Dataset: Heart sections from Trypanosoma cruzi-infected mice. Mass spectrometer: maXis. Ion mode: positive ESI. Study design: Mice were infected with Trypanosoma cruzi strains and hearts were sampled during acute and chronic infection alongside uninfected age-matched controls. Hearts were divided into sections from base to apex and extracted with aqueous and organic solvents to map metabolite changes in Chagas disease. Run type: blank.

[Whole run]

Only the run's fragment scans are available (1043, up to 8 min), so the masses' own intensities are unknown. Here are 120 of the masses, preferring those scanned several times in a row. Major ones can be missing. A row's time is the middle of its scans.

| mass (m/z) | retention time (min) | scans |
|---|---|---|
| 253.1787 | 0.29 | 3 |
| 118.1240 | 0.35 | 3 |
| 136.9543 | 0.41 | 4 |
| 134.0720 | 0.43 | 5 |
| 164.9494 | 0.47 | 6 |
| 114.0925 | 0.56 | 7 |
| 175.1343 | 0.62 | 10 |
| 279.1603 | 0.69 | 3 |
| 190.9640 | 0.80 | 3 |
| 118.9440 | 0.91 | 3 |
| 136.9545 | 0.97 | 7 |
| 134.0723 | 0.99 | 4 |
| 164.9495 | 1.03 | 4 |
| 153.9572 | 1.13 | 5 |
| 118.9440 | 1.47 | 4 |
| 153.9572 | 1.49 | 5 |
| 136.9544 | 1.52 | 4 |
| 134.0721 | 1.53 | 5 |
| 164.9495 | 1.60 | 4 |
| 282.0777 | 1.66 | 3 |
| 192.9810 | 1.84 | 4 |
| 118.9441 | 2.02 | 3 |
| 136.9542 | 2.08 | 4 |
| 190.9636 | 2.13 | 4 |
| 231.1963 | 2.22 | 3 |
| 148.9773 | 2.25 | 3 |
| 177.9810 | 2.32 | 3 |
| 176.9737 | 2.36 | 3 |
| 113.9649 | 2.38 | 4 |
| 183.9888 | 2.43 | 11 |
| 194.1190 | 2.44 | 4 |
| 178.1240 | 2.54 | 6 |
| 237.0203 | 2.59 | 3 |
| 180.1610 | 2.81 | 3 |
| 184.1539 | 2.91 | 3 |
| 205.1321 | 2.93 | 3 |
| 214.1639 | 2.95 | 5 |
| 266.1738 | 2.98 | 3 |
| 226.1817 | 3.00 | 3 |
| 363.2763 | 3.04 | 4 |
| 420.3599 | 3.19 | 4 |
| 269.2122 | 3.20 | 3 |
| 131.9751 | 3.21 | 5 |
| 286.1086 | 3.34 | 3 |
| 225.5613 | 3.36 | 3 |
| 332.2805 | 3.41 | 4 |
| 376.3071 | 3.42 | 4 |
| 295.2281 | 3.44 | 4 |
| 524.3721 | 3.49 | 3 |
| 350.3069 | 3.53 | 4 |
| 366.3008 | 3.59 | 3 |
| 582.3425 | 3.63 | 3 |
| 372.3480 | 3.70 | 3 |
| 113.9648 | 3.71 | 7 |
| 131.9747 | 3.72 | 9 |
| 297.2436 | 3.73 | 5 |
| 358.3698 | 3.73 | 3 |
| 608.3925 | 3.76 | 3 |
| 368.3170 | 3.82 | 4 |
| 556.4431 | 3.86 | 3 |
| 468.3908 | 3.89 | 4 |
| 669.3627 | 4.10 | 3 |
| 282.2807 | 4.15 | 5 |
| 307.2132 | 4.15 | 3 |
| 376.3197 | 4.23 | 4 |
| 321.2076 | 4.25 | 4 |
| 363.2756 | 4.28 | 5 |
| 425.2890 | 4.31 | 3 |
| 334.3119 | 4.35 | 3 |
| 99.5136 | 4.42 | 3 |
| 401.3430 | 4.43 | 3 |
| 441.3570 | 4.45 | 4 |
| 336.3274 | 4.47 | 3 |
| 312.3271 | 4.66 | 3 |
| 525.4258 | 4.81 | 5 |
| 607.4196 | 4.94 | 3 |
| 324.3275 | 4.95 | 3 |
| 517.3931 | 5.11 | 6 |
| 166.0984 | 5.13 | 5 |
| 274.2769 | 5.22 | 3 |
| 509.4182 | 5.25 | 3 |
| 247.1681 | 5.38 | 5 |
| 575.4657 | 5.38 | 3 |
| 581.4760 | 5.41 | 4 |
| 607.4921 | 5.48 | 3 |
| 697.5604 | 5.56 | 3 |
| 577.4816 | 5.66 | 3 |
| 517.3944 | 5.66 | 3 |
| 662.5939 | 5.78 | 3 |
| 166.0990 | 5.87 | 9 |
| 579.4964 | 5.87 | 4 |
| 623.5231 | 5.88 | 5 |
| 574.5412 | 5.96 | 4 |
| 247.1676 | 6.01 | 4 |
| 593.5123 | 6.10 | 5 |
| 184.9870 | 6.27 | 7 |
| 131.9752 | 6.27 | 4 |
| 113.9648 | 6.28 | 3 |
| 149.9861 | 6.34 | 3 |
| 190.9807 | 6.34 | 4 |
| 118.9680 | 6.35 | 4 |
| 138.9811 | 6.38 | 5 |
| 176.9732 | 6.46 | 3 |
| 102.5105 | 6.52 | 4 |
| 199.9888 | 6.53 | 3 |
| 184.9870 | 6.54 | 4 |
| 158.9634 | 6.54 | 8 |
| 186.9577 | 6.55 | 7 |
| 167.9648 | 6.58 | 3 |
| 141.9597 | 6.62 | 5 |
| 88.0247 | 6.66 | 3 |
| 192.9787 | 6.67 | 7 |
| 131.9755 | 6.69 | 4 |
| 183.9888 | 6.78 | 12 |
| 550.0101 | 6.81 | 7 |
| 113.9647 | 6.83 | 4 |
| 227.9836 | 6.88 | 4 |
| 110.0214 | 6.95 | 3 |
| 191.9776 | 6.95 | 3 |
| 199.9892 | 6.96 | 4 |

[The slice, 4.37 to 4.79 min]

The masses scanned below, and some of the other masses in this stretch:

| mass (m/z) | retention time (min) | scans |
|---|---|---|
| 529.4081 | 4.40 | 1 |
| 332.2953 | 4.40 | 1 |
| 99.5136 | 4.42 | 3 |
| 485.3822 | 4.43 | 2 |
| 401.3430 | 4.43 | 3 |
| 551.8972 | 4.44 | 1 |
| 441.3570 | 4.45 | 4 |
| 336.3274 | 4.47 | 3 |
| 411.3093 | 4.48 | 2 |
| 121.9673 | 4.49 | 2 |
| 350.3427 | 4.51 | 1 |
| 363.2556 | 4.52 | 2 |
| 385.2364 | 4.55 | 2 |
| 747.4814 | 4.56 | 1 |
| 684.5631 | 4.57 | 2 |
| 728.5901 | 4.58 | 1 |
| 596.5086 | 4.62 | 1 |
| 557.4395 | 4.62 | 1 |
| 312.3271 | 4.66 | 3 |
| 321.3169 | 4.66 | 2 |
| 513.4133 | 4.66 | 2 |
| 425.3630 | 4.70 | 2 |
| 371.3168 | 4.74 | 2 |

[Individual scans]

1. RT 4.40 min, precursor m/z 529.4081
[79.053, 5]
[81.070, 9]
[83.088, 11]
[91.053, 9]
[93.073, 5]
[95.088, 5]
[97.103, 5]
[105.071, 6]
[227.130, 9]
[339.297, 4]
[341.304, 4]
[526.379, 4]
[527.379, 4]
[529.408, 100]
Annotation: Low-mass fragments fit 105.071 C8H9+, 81.070 C6H9+.

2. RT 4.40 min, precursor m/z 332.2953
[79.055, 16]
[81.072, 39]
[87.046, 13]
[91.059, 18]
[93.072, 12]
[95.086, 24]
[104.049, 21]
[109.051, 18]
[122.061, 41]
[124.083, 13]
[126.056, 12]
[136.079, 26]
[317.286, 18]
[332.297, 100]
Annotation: Low-mass fragments fit 95.086 C7H11+, 87.046 C4H7O2+, 81.072 C6H9+, 79.055 C6H7+.

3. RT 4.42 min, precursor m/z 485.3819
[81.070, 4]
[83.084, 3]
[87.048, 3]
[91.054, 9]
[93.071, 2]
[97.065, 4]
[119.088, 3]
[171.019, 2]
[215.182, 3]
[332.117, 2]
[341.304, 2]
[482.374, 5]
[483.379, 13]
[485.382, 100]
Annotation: Low-mass fragments fit 93.071 C7H9+, 83.084 C6H11+.

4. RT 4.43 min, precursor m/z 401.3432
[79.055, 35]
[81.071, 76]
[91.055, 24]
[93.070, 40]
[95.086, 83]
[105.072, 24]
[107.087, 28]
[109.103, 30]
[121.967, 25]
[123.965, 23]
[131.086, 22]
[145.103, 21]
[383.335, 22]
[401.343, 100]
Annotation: Likely formula C27H44O2 ([M+H]+, ion C27H45O2+). (p = 0.93).
Annotated peaks: 79.055 = C6H7+; 81.071 = C6H9+; 91.055 = C7H7+; 93.070 = C7H9+; 95.086 = C7H11+; 107.087 = C8H11+; 109.103 = C8H13+; 131.086 = C10H11+; 401.343 = C27H45O2+ (precursor)
Possible structures for C27H44O2 [M+H]+ (probability): 7-Oxocholesterol, CC(C)CCCC(C)C1CCC2C3C(=O)C=C4CC(O)CCC4(C)C3CCC12C: 33%; alfacalcidol, C=C1C(=CC=C2CCCC3(C)C2CCC3C(C)CCCC(C)C)CC(O)CC1O: 12%; 5.alpha.Cholest-7-ene-3.beta.ol-6-one, CC(C)CCCC(C)C1CCC2C3=CC(=O)C4CC(O)CCC4(C)C3CCC21C: 10%; CC(C)CCCC(C)C1CCC2C3CCC4C(O)C(=O)C=CC4(C)C3CCC12C: 9%; CC(C)CCCC(C)C1CCC2C3CCC4CC(=O)C(=O)CC4(C)C3CCC12C: 4%; something else: 32%

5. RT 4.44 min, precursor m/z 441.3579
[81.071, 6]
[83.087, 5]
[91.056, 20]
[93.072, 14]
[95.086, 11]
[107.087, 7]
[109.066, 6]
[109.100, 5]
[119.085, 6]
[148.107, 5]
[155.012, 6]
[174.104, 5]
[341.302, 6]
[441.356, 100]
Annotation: Low-mass fragments fit 148.107 C5H14N3O2+, 107.087 C8H11+, 95.086 C7H11+, 83.087 C6H11+, 81.071 C6H9+.

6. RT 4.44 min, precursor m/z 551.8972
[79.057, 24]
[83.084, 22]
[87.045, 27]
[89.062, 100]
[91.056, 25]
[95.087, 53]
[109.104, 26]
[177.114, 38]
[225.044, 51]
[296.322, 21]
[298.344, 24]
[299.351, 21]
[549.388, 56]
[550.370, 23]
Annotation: Low-mass fragments fit 95.087 C7H11+, 87.045 C4H7O2+, 83.084 C6H11+.

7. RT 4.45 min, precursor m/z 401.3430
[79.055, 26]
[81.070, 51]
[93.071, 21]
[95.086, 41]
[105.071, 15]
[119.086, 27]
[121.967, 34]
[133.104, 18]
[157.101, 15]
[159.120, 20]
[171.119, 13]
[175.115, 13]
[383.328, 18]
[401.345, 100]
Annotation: Ion formula C27H45O2+; adduct and structure open. (p = 1.00). Likely class: Steroids and steroid derivatives.
Annotated peaks: 79.055 = C6H7+; 81.070 = C6H9+; 93.071 = C7H9+; 95.086 = C7H11+; 105.071 = C8H9+; 119.086 = C9H11+; 157.101 = C12H13+; 383.328 = C27H43O+; 401.345 = C27H45O2+ (precursor)
Possible structures for C27H44O2 [M+H]+ (probability): alfacalcidol, C=C1C(=CC=C2CCCC3(C)C2CCC3C(C)CCCC(C)C)CC(O)CC1O: 32%; 7-Oxocholesterol, CC(C)CCCC(C)C1CCC2C3C(=O)C=C4CC(O)CCC4(C)C3CCC12C: 8%; cholesta-5,7-dien-3beta,25-diol, CC(CCCC(C)(C)O)C1CCC2C3=CC=C4CC(O)CCC4(C)C3CCC21C: 4%; something else: 56%

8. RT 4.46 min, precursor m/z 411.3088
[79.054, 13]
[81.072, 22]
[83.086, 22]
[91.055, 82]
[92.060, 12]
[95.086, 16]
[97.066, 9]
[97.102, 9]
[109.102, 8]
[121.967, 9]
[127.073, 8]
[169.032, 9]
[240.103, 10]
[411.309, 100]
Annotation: Low-mass fragments fit 109.102 C8H13+, 97.102 C7H13+, 97.066 C6H9O+, 95.086 C7H11+, 83.086 C6H11+, 81.072 C6H9+.

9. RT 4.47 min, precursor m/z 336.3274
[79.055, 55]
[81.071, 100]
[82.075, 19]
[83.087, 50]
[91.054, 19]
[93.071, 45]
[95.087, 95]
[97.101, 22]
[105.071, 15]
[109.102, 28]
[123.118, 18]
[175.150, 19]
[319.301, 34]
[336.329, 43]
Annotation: Ion formula C22H42NO+; adduct and structure open. (p = 0.92).
Annotated peaks: 79.055 = C6H7+; 81.071 = C6H9+; 83.087 = C6H11+; 91.054 = C7H7+; 93.071 = C7H9+; 95.087 = C7H11+; 97.101 = C7H13+; 105.071 = C8H9+; 109.102 = C8H13+; 123.118 = C9H15+; 175.150 = C13H19+; 319.301 = C22H39O+; 336.329 = C22H42NO+ (precursor)

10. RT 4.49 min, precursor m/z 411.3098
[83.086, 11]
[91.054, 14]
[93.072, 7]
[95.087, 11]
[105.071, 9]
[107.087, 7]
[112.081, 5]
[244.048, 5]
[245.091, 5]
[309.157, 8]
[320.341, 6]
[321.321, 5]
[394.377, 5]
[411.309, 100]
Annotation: Low-mass fragments fit 107.087 C8H11+, 83.086 C6H11+.

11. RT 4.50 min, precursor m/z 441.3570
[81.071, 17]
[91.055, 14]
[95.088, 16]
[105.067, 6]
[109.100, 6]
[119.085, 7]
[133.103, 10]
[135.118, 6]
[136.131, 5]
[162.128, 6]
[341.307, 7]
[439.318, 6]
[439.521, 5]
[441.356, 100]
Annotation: Low-mass fragments fit 162.128 C11H16N+, 135.118 C10H15+, 81.071 C6H9+.

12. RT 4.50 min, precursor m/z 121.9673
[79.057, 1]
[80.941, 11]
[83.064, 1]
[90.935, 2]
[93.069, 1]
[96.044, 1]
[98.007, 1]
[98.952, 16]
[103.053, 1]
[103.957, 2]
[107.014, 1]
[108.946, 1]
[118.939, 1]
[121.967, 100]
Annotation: Reads as inorganic or metal-containing ion. (p = 0.80)

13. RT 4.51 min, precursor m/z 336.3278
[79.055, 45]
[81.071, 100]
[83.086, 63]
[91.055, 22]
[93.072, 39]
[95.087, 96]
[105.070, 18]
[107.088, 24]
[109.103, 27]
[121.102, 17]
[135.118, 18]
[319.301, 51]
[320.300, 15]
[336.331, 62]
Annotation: Neutral losses: NH3 to 319.301. Ranked ion formulas (unconfirmed): C22H42NO+, score 0.82. If right, neutral C22H41NO, [M+H]+. Under C22H42NO+: fragment formulas: 319.301 C22H39O+, 135.118 C10H15+, 121.102 C9H13+, 109.103 C8H13+, 105.070 C8H9+, 95.087 C7H11+, 91.055 C7H7+, 83.086 C6H11+, 81.071 C6H9+, 79.055 C6H7+.

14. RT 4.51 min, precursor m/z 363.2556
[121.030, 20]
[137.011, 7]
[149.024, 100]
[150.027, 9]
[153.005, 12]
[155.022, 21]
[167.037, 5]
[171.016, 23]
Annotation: Ion formula probably C22H35O4+. (p = 0.70). Likely class: Benzene and substituted derivatives. This scan alone may not settle the call.
Annotated peaks: 149.024 = C8H5O3+
Possible structures for C22H34O4 [M+H]+ (probability): Diheptyl phthalate, CCCCCCCOC(=O)c1ccccc1C(=O)OCCCCCCC: 16%; something else: 84%

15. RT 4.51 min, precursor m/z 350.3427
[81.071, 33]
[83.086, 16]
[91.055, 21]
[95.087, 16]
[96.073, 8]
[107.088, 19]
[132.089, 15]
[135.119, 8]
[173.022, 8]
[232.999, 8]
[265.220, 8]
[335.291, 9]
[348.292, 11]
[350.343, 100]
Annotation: Low-mass fragments fit 83.086 C6H11+, 81.071 C6H9+.

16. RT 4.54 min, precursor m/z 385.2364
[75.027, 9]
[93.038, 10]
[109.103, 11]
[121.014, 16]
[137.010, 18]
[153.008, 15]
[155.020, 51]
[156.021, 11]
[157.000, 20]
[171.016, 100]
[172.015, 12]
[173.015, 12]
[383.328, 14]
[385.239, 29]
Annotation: Ion formula probably C22H34NaO4+. This ion alone may not settle the call. Much of the strong signal is not assigned to this ion.

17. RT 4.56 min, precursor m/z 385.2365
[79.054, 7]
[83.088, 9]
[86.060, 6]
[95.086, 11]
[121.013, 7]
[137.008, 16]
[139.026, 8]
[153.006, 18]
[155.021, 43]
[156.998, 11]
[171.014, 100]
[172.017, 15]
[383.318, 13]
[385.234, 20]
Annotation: Ion formula probably C22H34NaO4+. This ion alone may not settle the call. Much of the strong signal is not assigned to this ion.

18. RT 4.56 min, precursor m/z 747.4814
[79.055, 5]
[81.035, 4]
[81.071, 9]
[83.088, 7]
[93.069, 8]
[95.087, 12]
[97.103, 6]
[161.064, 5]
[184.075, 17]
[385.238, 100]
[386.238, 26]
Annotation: Low-mass fragments fit 95.087 C7H11+, 81.071 C6H9+.

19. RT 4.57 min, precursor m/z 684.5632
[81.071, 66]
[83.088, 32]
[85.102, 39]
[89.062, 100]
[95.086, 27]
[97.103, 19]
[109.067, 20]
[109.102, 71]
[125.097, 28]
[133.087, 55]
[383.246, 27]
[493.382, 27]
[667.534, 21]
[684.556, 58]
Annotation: Neutral losses: NH3 to 667.534. Low-mass fragments fit 109.102 C8H13+, 97.103 C7H13+, 95.086 C7H11+, 85.102 C6H13+, 81.071 C6H9+.

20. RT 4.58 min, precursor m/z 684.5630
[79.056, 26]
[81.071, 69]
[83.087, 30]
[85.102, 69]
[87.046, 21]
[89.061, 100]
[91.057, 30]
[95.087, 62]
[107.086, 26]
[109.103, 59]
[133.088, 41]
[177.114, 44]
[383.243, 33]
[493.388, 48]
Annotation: Low-mass fragments fit 109.103 C8H13+, 95.087 C7H11+, 89.061 C4H9O2+, 85.102 C6H13+, 81.071 C6H9+.

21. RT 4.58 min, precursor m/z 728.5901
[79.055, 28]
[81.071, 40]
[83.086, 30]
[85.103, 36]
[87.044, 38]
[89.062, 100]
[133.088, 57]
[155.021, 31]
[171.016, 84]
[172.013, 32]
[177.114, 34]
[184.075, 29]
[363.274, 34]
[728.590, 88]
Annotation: Ion formula probably C38H82NO11+. (p = 0.58).
Annotated peaks: 79.055 = C6H7+; 81.071 = C6H9+; 83.086 = C6H11+; 87.044 = C4H7O2+; 184.075 = C12H10NO+; 363.274 = C19H39O6+; 728.590 = C38H82NO11+ (precursor)

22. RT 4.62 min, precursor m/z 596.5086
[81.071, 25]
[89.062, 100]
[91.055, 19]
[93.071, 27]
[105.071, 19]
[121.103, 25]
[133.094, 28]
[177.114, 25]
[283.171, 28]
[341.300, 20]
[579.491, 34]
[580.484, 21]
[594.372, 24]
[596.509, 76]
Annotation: Low-mass fragments fit 105.071 C8H9+, 93.071 C7H9+, 81.071 C6H9+.

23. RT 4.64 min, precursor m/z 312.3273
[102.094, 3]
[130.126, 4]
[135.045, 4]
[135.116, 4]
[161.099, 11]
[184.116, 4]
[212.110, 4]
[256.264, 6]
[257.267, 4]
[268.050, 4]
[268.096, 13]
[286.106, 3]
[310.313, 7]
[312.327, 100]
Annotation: Ion formula probably C20H42NO+. This scan alone may not settle the call.

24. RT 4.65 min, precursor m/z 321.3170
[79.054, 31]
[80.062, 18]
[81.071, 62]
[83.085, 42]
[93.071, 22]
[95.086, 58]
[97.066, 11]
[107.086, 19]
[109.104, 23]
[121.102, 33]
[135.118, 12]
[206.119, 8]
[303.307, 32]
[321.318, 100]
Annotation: Ion formula probably C22H41O+. The call may need more than this one scan. (p = 0.60).
Annotated peaks: 79.054 = C6H7+; 81.071 = C6H9+; 83.085 = C6H11+; 93.071 = C7H9+; 95.086 = C7H11+; 97.066 = C6H9O+; 107.086 = C8H11+; 121.102 = C9H13+; 135.118 = C10H15+; 303.307 = C22H39+; 321.318 = C22H41O+ (precursor)

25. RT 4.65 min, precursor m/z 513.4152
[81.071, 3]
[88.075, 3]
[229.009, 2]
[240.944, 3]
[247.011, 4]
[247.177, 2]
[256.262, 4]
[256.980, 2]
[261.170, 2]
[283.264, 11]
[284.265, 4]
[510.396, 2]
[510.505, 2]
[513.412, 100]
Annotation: Low-mass fragments fit 88.075 C4H10NO+, 81.071 C6H9+.

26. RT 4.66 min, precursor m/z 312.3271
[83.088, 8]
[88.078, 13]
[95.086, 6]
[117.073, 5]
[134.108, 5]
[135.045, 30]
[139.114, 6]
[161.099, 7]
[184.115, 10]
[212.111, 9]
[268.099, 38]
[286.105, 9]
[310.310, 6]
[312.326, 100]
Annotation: Ion formula probably C20H42NO+. This scan alone may not settle the call.

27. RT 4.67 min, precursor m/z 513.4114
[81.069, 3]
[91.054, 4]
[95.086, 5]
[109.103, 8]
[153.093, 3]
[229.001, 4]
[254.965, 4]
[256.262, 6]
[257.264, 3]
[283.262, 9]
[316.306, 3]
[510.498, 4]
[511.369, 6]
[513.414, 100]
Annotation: Low-mass fragments fit 109.103 C8H13+, 95.086 C7H11+.

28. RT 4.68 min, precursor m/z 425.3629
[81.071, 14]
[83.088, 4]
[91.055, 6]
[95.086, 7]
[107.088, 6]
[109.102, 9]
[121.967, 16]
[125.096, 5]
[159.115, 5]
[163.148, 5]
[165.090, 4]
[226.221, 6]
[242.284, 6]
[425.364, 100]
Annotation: Low-mass fragments fit 109.102 C8H13+, 95.086 C7H11+, 91.055 C7H7+, 81.071 C6H9+.

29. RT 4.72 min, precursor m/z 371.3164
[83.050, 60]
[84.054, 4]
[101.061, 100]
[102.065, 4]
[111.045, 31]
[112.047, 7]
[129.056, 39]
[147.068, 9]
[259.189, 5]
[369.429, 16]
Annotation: Tentatively Di(2-ethylhexyl) adipate, CCCCC(CC)COC(=O)CCCCC(=O)OCC(CC)CCCC (C22H42O4, [M+H]+). (p = 0.51). Likely class: Fatty Acyls.
Annotated peaks: 83.050 = C5H7O+; 101.061 = C5H9O2+; 111.045 = C6H7O2+; 129.056 = C6H9O3+; 259.189 = C14H27O4+
Possible structures for C22H42O4 [M+H]+ (probability): Di(2-ethylhexyl) adipate, CCCCC(CC)COC(=O)CCCCC(=O)OCC(CC)CCCC: 51%; Dioctyl adipate, CCCCCCCCOC(=O)CCCCC(=O)OCCCCCCCC: 10%; something else: 39%

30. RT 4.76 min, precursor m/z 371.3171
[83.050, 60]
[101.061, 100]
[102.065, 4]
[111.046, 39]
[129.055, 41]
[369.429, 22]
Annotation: Likely formula C22H42O4 ([M+H]+, ion C22H43O4+). (p = 1.00). Likely class: Fatty Acyls.
Annotated peaks: 83.050 = C5H7O+; 101.061 = C5H9O2+; 111.046 = C6H7O2+; 129.055 = C6H9O3+
Possible structures for C22H42O4 [M+H]+ (probability): Dioctyl adipate, CCCCCCCCOC(=O)CCCCC(=O)OCCCCCCCC: 49%; Di(2-ethylhexyl) adipate, CCCCC(CC)COC(=O)CCCCC(=O)OCC(CC)CCCC: 17%; dioctan-2-yl hexanedioate, CCCCCCC(C)OC(=O)CCCCC(=O)OC(C)CCCCCC: 4%; bis(6-methylheptyl) hexanedioate, CC(C)CCCCCOC(=O)CCCCC(=O)OCCCCCC(C)C: 4%; something else: 26%

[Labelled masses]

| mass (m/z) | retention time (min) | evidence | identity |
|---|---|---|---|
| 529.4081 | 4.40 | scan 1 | unknown |
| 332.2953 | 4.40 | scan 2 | unknown |
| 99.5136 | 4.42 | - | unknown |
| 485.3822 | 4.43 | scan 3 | unknown |
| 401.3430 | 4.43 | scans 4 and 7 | probably C27H44O2 [M+H]+ |
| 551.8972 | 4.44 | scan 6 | unknown |
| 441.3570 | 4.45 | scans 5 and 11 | unknown |
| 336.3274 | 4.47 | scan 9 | C22H42NO+ |
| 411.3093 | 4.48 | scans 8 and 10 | unknown |
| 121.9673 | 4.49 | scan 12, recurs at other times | probably an inorganic or metal-containing ion (perhaps background, or a peak's tail) |
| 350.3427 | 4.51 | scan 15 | unknown |
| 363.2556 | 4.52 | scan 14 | tentatively C22H35O4+ |
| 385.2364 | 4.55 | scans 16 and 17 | tentatively C22H34NaO4+ (the spectrum may be mixed) |
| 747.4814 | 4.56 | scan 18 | unknown |
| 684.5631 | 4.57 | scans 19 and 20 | unknown |
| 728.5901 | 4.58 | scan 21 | tentatively C38H82NO11+ |
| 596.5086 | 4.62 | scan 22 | unknown |
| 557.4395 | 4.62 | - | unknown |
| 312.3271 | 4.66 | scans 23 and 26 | tentatively C20H42NO+ |
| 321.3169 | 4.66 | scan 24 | tentatively C22H41O+ |
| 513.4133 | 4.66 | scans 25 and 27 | unknown |
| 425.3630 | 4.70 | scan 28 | unknown |
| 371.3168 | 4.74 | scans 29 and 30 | tentatively Di(2-ethylhexyl) adipate, C22H42O4 [M+H]+, usually a lab contaminant |